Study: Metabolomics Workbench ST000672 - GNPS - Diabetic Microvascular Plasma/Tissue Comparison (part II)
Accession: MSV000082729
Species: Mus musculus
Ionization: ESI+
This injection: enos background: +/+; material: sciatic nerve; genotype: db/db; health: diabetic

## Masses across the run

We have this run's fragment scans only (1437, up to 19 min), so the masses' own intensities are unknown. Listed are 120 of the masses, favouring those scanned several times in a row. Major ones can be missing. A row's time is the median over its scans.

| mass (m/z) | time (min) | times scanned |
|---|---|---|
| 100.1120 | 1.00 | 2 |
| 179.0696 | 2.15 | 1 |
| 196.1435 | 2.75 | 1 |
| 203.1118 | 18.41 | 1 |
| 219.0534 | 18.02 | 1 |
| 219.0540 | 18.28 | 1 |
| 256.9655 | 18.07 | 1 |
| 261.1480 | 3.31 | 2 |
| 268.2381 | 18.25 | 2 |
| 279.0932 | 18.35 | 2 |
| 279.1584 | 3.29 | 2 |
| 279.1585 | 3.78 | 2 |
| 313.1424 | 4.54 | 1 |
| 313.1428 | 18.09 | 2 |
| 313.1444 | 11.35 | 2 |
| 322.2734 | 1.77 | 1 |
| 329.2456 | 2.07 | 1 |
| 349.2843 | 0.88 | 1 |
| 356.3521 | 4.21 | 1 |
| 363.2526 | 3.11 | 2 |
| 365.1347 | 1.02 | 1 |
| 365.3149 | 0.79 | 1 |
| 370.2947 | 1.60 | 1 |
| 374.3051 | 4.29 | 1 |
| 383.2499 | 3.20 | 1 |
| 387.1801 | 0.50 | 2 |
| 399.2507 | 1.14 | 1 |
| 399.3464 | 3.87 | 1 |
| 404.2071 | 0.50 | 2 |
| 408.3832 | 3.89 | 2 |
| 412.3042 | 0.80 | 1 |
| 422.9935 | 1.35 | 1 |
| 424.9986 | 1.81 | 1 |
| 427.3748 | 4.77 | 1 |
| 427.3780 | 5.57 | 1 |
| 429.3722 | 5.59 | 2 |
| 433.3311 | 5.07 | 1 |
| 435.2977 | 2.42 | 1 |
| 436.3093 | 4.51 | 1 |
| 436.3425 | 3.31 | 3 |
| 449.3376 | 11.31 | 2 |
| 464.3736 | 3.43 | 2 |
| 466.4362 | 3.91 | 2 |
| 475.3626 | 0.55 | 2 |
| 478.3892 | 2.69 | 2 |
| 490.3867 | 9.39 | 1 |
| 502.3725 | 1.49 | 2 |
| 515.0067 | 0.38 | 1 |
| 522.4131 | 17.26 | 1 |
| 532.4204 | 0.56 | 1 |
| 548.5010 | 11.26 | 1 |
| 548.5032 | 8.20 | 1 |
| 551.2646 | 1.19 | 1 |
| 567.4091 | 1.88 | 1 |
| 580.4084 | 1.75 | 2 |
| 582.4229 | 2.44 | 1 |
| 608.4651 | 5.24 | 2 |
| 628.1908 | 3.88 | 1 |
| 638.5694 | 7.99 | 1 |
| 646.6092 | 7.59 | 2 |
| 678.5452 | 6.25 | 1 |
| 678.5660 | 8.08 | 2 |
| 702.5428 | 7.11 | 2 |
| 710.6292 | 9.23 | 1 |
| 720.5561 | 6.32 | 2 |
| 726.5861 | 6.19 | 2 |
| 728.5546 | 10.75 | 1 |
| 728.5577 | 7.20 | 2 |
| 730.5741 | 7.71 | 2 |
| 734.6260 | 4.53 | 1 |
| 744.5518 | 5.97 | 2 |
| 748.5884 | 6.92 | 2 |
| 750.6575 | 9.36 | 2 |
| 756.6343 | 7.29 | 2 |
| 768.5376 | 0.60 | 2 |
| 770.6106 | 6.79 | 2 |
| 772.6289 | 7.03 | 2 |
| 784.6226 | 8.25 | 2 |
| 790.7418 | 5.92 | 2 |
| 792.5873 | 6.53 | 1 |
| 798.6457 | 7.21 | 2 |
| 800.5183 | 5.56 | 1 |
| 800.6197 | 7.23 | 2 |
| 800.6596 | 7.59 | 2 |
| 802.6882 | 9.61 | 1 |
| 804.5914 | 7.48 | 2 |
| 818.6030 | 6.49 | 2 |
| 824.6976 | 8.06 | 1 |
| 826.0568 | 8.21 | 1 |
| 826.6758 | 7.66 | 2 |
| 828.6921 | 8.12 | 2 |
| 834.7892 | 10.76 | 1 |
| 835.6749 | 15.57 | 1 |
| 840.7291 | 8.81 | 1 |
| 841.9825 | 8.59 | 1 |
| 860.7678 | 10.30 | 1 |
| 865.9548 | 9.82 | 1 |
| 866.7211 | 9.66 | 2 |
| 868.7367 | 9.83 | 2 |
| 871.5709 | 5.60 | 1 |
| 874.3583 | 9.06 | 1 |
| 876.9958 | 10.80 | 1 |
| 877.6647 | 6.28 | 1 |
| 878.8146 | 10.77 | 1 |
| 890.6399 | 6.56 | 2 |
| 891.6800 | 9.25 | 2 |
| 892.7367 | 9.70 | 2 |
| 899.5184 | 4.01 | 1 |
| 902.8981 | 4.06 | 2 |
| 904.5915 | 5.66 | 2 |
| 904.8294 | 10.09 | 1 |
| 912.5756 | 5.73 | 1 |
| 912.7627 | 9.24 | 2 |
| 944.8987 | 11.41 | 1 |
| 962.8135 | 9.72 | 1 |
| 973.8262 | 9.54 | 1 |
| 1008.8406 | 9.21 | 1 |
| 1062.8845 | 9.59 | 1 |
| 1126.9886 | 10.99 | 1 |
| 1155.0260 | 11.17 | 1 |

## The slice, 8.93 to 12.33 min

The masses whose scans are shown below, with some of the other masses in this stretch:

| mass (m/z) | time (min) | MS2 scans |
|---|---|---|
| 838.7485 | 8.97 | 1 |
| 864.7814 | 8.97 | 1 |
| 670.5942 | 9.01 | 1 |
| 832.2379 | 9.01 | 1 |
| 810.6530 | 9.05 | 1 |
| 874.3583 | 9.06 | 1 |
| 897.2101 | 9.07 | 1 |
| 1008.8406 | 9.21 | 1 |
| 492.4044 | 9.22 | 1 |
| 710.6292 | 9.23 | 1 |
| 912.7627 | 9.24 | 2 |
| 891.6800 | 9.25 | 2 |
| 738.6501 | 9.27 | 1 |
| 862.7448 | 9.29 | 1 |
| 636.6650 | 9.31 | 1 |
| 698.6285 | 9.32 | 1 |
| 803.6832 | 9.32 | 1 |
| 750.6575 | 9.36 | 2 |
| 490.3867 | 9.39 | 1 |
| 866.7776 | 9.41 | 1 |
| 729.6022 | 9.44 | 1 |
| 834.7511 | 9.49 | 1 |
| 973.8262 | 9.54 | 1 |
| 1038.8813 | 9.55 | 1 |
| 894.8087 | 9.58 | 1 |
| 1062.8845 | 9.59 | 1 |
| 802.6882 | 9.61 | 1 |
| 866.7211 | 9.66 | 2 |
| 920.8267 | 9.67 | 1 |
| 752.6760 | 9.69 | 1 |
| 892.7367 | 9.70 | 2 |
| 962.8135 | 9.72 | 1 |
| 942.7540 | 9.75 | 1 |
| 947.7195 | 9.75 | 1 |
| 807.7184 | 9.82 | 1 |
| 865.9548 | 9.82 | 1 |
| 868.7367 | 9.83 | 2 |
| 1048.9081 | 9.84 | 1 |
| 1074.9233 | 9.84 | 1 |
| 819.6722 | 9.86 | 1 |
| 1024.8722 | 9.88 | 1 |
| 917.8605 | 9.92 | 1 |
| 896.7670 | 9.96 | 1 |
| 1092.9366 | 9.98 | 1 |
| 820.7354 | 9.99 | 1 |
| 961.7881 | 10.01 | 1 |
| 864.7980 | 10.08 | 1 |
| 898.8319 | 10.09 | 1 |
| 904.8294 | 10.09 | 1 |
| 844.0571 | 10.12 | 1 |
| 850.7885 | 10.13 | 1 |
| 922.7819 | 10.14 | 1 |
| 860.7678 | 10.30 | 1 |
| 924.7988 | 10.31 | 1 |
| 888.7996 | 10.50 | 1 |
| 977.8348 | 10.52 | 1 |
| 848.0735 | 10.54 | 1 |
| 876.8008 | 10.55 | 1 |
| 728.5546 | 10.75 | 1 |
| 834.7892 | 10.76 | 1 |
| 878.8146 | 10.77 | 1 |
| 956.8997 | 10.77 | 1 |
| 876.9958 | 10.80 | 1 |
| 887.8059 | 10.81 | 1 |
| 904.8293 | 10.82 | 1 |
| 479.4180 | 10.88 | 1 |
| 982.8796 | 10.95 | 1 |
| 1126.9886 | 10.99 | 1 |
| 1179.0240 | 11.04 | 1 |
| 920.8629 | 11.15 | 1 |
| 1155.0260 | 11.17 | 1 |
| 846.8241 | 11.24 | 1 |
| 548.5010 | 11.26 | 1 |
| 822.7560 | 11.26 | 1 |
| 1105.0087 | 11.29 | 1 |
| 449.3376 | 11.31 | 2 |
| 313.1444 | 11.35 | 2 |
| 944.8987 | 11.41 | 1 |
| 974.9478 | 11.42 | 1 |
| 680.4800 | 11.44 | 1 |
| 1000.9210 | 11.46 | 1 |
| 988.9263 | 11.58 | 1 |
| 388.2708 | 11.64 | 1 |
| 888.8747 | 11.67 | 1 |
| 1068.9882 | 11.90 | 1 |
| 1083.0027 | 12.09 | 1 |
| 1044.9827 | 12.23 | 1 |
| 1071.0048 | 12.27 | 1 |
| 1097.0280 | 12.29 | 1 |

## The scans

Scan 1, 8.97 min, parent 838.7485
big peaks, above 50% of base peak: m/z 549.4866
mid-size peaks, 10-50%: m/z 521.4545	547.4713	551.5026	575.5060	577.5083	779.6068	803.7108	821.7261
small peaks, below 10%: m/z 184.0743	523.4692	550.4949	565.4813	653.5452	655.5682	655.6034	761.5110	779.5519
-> Neutral losses: NH3 to 821.7261, H2O + NH3 to 803.7108. Assigned product ions: 803.7108 C51H95O6+, 549.4866 C35H65O4+. Likely formula C51H96O7 ([M+NH4]+, ion C51H100NO7+). Likely class: Glycerolipids.

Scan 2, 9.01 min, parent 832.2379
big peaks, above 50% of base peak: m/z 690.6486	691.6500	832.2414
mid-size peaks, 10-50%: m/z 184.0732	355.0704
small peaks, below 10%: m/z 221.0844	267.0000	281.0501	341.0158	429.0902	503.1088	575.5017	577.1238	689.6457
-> Likely siloxane background ion. This scan alone may not settle the call.

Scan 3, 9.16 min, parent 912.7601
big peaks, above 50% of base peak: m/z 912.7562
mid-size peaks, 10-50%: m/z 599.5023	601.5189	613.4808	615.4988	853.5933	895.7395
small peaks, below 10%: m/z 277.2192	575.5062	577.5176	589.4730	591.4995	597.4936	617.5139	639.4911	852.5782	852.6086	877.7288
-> Neutral losses: NH3 to 895.7395, H2O + NH3 to 877.7288. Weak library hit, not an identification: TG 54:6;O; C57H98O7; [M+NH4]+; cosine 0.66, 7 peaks. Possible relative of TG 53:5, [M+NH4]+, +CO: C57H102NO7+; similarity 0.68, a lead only.

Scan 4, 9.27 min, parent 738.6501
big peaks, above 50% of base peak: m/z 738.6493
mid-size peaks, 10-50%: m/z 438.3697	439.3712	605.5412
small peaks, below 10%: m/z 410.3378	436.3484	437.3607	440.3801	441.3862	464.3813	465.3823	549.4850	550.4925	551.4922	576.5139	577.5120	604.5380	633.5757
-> Formula candidates: C45H89NO4P+, score 0.12.

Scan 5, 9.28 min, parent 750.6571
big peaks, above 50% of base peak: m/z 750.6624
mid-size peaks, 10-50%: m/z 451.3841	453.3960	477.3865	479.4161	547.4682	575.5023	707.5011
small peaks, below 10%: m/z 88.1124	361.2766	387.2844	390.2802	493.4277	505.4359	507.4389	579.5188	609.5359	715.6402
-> Fragment formulas: 575.5023 C37H67O4+, 493.4277 C31H57O4+, 453.3960 C28H53O4+. Composition C46H88NO6+; not identified further.

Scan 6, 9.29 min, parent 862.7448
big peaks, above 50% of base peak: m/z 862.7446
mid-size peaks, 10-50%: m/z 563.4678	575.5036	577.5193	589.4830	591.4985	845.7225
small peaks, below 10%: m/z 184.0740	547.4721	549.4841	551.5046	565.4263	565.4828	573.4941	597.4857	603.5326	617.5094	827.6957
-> Neutral losses: NH3 to 845.7225. Assigned product ions: 591.4985 C37H67O5+, 589.4830 C37H65O5+, 575.5036 C37H67O4+. Likely formula C53H96O7 ([M+NH4]+, ion C53H100NO7+). Likely class: Glycerolipids.

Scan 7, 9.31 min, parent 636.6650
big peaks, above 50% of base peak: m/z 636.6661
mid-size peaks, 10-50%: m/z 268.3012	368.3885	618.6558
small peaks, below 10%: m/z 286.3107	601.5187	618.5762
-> Neutral losses: H2O to 618.6558. Peaks explained: 618.6558 C42H84NO+, 368.3885 C24H50NO+, 286.3107 C18H40NO+, 268.3012 C18H38N+. Tentatively N-[(2S,3R)-3-hydroxyoctadecan-2-yl]tetracosanamide, CCCCCCCCCCCCCCCCCCCCCCCC(=O)NC(C)C(O)CCCCCCCCCCCCCCC or a related isomer (C42H85NO2, [M+H]+).

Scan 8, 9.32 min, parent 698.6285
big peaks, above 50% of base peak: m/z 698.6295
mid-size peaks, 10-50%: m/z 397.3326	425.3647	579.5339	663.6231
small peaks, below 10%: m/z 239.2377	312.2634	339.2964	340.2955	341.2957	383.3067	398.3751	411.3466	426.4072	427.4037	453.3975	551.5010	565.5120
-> Peaks explained: 579.5339 C37H71O4+, 425.3647 C26H49O4+, 397.3326 C24H45O4+. triacylglycerol; TG 39:0; C42H80O6; [M+NH4]+.

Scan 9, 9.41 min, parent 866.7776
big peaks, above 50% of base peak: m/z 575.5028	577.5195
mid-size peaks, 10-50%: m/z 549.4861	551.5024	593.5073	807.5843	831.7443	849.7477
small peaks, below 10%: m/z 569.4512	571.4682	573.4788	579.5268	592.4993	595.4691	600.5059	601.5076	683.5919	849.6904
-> Neutral losses: H2O + NH3 to 831.7443. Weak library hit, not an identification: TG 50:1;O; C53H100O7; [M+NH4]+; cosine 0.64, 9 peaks.

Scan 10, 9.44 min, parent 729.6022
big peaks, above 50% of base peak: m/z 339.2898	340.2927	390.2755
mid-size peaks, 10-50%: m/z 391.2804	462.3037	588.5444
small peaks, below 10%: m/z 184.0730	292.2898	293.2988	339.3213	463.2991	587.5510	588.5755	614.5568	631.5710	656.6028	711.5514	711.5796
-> Ion formula probably C44H82NaO6+.

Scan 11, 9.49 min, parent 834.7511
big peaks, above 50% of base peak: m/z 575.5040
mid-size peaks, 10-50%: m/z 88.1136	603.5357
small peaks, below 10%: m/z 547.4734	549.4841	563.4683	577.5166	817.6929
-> Assigned product ions: 603.5357 C39H71O4+, 575.5040 C37H67O4+. Likely formula C52H96O6 ([M+NH4]+, ion C52H100NO6+). Likely class: Glycerolipids.

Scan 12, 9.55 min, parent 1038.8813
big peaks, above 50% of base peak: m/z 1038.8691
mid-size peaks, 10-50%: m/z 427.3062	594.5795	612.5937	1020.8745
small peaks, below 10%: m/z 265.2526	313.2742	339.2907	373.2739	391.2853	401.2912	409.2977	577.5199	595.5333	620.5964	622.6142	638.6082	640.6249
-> Neutral losses: H2O to 1020.8745. Likely formula C62H119NO10 ([M+H]+, ion C62H120NO10+). Likely class: Sphingolipids. This scan alone may not settle the call.
Ranked candidates for C62H119NO10 [M+H]+:
- CCCCCCCCCCCCCC=CC(O)C(COC1OC(CO)C(O)C(O)C1OC(=O)CCCCCCCCCCCCCCC)NC(=O)C(O)CCCCCCCCCCCCCCCCCCCC 0.07
- CCCCCCCCCCCC=CC(O)C(COC1OC(CO)C(O)C(O)C1OC(=O)CCCCCCCCCCCCCCC)NC(=O)C(O)CCCCCCCCCCCCCCCCCCCCCC 0.04
- not listed 0.89

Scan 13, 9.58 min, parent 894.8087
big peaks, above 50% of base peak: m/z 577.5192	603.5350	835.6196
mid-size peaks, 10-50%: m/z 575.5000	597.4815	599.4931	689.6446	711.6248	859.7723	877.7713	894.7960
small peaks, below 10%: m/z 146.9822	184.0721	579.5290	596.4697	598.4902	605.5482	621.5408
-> Neutral losses: H2O + NH3 to 859.7723. Fragments: 859.7723 C55H103O6+, 689.6446 C45H85O4+, 605.5482 C39H73O4+, 599.4931 C35H67O7+, 577.5192 C37H69O4+. Ion formula probably C55H108NO7+.

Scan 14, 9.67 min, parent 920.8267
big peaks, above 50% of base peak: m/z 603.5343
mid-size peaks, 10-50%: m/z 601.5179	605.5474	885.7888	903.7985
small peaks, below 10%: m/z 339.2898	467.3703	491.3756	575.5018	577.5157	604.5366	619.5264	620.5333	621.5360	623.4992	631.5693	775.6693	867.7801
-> Neutral losses: H2O + NH3 to 885.7888. Assigned ions: 903.7985 C57H107O7+, 885.7888 C57H105O6+, 605.5474 C39H73O4+, 603.5343 C39H71O4+. Ion formula probably C57H110NO7+.

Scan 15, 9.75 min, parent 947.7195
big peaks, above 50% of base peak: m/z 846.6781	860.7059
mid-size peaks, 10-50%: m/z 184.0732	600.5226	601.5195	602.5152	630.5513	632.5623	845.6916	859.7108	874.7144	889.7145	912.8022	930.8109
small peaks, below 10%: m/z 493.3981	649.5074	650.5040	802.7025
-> Fragment formulas: 602.5152 C38H68NO4+, 184.0732 C5H15NO4P+. A weak lead: PE 50:7, C55H96NO8P, [M+NH4]+.

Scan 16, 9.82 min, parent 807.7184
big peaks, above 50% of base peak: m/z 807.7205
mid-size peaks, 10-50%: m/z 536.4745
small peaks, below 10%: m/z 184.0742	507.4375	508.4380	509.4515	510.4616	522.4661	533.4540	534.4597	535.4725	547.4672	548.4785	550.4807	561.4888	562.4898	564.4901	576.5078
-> Ion formula probably C49H95N2O6+. This ion alone may not settle the call.

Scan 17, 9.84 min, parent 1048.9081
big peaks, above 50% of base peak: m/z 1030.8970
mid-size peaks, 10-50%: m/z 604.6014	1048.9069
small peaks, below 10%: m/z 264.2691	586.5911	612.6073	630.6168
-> Neutral losses: H2O to 1030.8970. Fragments: 1030.8970 C64H120NO8+, 604.6014 C40H78NO2+. Ion formula probably C64H122NO9+. Likely class: Sphingolipids.

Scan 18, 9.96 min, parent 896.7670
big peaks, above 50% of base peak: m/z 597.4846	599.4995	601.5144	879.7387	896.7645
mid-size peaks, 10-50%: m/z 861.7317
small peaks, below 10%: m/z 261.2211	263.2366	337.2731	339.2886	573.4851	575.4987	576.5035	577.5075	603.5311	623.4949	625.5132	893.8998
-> Neutral losses: H2O + NH3 to 861.7317. Assigned product ions: 861.7317 C57H97O5+, 597.4846 C39H65O4+, 576.5035 C36H66NO4+, 337.2731 C21H37O3+, 263.2366 C18H31O+, 261.2211 C18H29O+. Composition C57H102NO6+; not identified further.

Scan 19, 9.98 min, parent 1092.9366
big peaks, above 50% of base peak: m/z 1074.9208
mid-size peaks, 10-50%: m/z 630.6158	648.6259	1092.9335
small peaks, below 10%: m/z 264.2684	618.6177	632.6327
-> Assigned ions: 648.6259 C42H82NO3+, 630.6158 C42H80NO2+. Composition C66H126NO10+; not identified further.

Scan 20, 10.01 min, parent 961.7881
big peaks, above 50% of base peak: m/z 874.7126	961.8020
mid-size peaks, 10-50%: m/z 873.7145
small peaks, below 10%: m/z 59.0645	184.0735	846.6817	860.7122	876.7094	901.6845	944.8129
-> Ion formula probably C61H105N2O6+. This ion alone may not settle the call.

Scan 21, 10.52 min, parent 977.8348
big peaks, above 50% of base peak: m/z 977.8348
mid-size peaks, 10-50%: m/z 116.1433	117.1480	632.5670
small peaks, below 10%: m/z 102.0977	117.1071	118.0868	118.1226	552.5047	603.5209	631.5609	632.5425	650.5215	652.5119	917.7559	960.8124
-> Neutral losses: NH3 to 960.8124. Ion formula probably C63H110NO6+. What was isolated is the M+1 isotope of that ion.

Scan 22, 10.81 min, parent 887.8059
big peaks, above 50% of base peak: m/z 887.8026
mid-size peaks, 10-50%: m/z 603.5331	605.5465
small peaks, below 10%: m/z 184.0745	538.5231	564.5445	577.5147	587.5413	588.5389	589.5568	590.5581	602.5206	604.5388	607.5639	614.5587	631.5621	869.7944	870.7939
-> Ion formula probably C57H107O6+. This ion alone may not settle the call.

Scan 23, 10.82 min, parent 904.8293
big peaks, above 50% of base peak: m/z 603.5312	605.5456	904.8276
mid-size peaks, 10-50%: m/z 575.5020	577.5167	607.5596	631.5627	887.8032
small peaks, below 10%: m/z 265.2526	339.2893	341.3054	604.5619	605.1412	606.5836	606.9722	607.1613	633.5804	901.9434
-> Level 3: TG 54:2 | C57H106O6 | [M+NH4]+.

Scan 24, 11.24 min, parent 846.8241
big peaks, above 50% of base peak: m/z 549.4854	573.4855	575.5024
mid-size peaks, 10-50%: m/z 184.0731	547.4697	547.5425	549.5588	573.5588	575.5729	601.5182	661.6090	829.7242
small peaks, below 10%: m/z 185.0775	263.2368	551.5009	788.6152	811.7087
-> Ion formula probably C55H108NO4+. This ion alone may not settle the call.

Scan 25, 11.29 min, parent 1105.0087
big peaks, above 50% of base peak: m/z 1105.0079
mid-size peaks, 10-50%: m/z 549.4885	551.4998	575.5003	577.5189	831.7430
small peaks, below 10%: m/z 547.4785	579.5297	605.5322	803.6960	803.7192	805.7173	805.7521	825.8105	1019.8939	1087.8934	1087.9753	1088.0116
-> Fragments: 831.7430 C53H99O6+, 803.7192 C51H95O6+. Composition C69H134NO8+; not identified further.

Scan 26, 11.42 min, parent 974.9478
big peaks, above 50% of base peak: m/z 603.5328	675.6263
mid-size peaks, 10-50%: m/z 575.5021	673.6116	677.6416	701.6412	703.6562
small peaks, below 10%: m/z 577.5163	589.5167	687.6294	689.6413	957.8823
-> Fragment formulas: 703.6562 C46H87O4+, 677.6416 C44H85O4+, 675.6263 C44H83O4+. Ion formula probably C63H124NO5+.

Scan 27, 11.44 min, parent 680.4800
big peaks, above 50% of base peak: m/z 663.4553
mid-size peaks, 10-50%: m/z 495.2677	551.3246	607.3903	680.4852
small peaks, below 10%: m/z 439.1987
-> Neutral losses: NH3 to 663.4553. Peaks explained: 663.4553 C42H64O4P+, 607.3903 C38H56O4P+, 495.2677 C30H40O4P+. Likely Tris(2,4-di-tert-butylphenyl)phosphate, CC(C)(C)c1ccc(OP(=O)(Oc2ccc(C(C)(C)C)cc2C(C)(C)C)Oc2ccc(C(C)(C)C)cc2C(C)(C)C)c(C(C)(C)C)c1 or a close isomer (C42H63O4P, [M+NH4]+). Likely class: Organic phosphoric acids and derivatives.
Ranked candidates for C42H63O4P [M+NH4]+:
- Tris(2,4-di-tert-butylphenyl)phosphate, CC(C)(C)c1ccc(OP(=O)(Oc2ccc(C(C)(C)C)cc2C(C)(C)C)Oc2ccc(C(C)(C)C)cc2C(C)(C)C)c(C(C)(C)C)c1 0.36
- tris(3,5-ditert-butylphenyl) phosphate, CC(C)(C)c1cc(OP(=O)(Oc2cc(C(C)(C)C)cc(C(C)(C)C)c2)Oc2cc(C(C)(C)C)cc(C(C)(C)C)c2)cc(C(C)(C)C)c1 0.04
- not listed 0.60

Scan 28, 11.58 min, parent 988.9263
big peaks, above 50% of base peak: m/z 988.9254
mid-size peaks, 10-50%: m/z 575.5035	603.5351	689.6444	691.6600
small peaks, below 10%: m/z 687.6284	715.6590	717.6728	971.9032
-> Assigned ions: 691.6600 C45H87O4+, 689.6444 C45H85O4+, 603.5351 C39H71O4+. Level 3: TG 60:2 | C63H118O6 | [M+NH4]+.

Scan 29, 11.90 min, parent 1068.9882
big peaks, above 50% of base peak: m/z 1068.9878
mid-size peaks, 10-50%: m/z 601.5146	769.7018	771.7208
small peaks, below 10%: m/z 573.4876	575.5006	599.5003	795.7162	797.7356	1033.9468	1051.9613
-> Neutral losses: NH3 to 1051.9613. Fragment formulas: 1051.9613 C69H127O6+, 797.7356 C53H97O4+, 771.7208 C51H95O4+, 599.5003 C39H67O4+. Likely formula C69H126O6 ([M+NH4]+, ion C69H130NO6+).

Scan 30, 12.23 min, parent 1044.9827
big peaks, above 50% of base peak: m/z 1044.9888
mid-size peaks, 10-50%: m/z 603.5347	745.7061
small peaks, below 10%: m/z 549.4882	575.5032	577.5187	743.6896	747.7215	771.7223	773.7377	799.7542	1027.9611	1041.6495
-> Ion formula probably C67H130NO6+.

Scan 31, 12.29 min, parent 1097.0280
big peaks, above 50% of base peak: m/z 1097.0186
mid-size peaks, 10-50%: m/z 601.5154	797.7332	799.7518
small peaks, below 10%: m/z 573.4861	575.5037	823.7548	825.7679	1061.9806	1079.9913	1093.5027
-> Assigned product ions: 1079.9913 C71H131O6+, 825.7679 C55H101O4+, 799.7518 C53H99O4+. Likely formula C71H130O6 ([M+NH4]+, ion C71H134NO6+).

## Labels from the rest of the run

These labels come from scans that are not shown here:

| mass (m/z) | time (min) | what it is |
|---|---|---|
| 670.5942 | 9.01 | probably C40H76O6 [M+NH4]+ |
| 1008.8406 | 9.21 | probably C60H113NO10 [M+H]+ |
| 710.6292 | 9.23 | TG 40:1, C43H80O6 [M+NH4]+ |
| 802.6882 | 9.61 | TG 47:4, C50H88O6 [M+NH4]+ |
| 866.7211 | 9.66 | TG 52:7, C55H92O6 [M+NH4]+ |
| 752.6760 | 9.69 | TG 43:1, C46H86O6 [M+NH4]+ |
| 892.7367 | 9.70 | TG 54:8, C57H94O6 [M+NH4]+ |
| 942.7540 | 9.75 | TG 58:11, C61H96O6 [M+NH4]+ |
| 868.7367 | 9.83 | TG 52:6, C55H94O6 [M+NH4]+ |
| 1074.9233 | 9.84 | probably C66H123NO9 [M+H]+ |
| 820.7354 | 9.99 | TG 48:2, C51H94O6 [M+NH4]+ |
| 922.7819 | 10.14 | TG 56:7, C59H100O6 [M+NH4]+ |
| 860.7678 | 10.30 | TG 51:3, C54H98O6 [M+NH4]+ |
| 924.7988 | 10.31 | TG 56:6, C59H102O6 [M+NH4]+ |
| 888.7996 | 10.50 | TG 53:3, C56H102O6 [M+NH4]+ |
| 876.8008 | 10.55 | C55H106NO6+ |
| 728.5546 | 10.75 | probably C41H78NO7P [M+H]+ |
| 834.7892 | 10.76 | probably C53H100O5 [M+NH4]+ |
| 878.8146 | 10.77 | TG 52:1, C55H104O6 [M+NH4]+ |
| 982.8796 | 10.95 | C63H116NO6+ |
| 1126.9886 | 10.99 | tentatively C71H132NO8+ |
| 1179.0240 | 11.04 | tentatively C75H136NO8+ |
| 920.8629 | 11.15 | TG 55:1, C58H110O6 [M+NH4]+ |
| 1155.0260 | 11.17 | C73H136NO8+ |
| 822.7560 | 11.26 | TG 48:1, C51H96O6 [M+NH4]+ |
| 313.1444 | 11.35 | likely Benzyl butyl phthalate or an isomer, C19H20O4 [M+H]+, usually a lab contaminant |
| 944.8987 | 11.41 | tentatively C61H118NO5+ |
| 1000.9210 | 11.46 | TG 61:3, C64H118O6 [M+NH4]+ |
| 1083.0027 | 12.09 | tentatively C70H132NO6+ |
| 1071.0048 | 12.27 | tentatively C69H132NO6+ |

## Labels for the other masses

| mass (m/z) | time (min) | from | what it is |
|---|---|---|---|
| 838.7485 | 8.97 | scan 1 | probably C51H96O7 [M+NH4]+ |
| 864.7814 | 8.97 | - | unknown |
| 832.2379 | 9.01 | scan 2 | probably a siloxane background ion |
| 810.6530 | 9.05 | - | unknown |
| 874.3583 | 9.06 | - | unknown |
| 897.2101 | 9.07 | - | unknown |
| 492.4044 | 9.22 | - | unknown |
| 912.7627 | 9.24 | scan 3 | unknown |
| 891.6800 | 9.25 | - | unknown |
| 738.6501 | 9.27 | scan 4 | unknown |
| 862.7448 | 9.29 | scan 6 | probably C53H96O7 [M+NH4]+ |
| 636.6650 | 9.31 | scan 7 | tentatively N-[(2S,3R)-3-hydroxyoctadecan-2-yl]tetracosanamide or an isomer, C42H85NO2 [M+H]+ |
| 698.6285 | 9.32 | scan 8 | TG 39:0, C42H80O6 [M+NH4]+ |
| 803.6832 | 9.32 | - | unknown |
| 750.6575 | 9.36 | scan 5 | probably C46H88NO6+ |
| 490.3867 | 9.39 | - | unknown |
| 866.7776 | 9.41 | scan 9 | unknown |
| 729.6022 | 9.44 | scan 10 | tentatively C44H82NaO6+ |
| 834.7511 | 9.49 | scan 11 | probably C52H96O6 [M+NH4]+ |
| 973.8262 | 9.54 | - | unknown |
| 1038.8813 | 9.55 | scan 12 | probably C62H119NO10 [M+H]+ |
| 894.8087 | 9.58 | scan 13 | tentatively C55H108NO7+ |
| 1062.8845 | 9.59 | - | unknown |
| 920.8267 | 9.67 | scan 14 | tentatively C57H110NO7+ |
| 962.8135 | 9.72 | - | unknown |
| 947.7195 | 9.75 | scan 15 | tentatively PE 50:7, C55H96NO8P [M+NH4]+ |
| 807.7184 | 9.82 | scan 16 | tentatively C49H95N2O6+ |
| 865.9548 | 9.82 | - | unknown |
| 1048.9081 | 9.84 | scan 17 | tentatively C64H122NO9+ |
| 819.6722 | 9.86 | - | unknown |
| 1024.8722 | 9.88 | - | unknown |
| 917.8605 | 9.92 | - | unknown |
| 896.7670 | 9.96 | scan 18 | probably C57H102NO6+ |
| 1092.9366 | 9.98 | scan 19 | probably C66H126NO10+ |
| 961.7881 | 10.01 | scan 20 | tentatively C61H105N2O6+ |
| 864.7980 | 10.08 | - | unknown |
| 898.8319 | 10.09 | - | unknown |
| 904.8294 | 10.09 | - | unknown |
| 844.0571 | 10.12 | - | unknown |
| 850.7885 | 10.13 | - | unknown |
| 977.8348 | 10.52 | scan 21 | perhaps an isotope peak of C63H110NO6+ |
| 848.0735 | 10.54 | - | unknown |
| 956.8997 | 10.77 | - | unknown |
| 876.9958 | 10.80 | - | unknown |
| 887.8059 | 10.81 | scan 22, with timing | probably [M+H]+ of the molecule that gives 904.8293 (TG 54:2) |
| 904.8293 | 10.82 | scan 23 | TG 54:2, C57H106O6 [M+NH4]+ |
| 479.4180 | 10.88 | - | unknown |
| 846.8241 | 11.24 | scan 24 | tentatively C55H108NO4+ |
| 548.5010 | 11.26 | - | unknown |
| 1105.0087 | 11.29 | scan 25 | probably C69H134NO8+ |
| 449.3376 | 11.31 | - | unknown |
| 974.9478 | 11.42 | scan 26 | tentatively C63H124NO5+ |
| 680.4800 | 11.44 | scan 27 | likely Tris(2,4-di-tert-butylphenyl)phosphate or an isomer, C42H63O4P [M+NH4]+, usually a lab contaminant |
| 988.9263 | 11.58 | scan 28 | TG 60:2, C63H118O6 [M+NH4]+ |
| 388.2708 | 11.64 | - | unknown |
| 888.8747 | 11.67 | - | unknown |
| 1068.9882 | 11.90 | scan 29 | probably C69H126O6 [M+NH4]+ |
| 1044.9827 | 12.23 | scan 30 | tentatively C67H130NO6+ |
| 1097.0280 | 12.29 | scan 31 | probably C71H130O6 [M+NH4]+ |

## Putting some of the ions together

- At 10.82 min, 2 masses probably come from one molecule, TG 54:2 (C57H106O6): 904.8293 [M+NH4]+ and 887.8059 [M+H]+.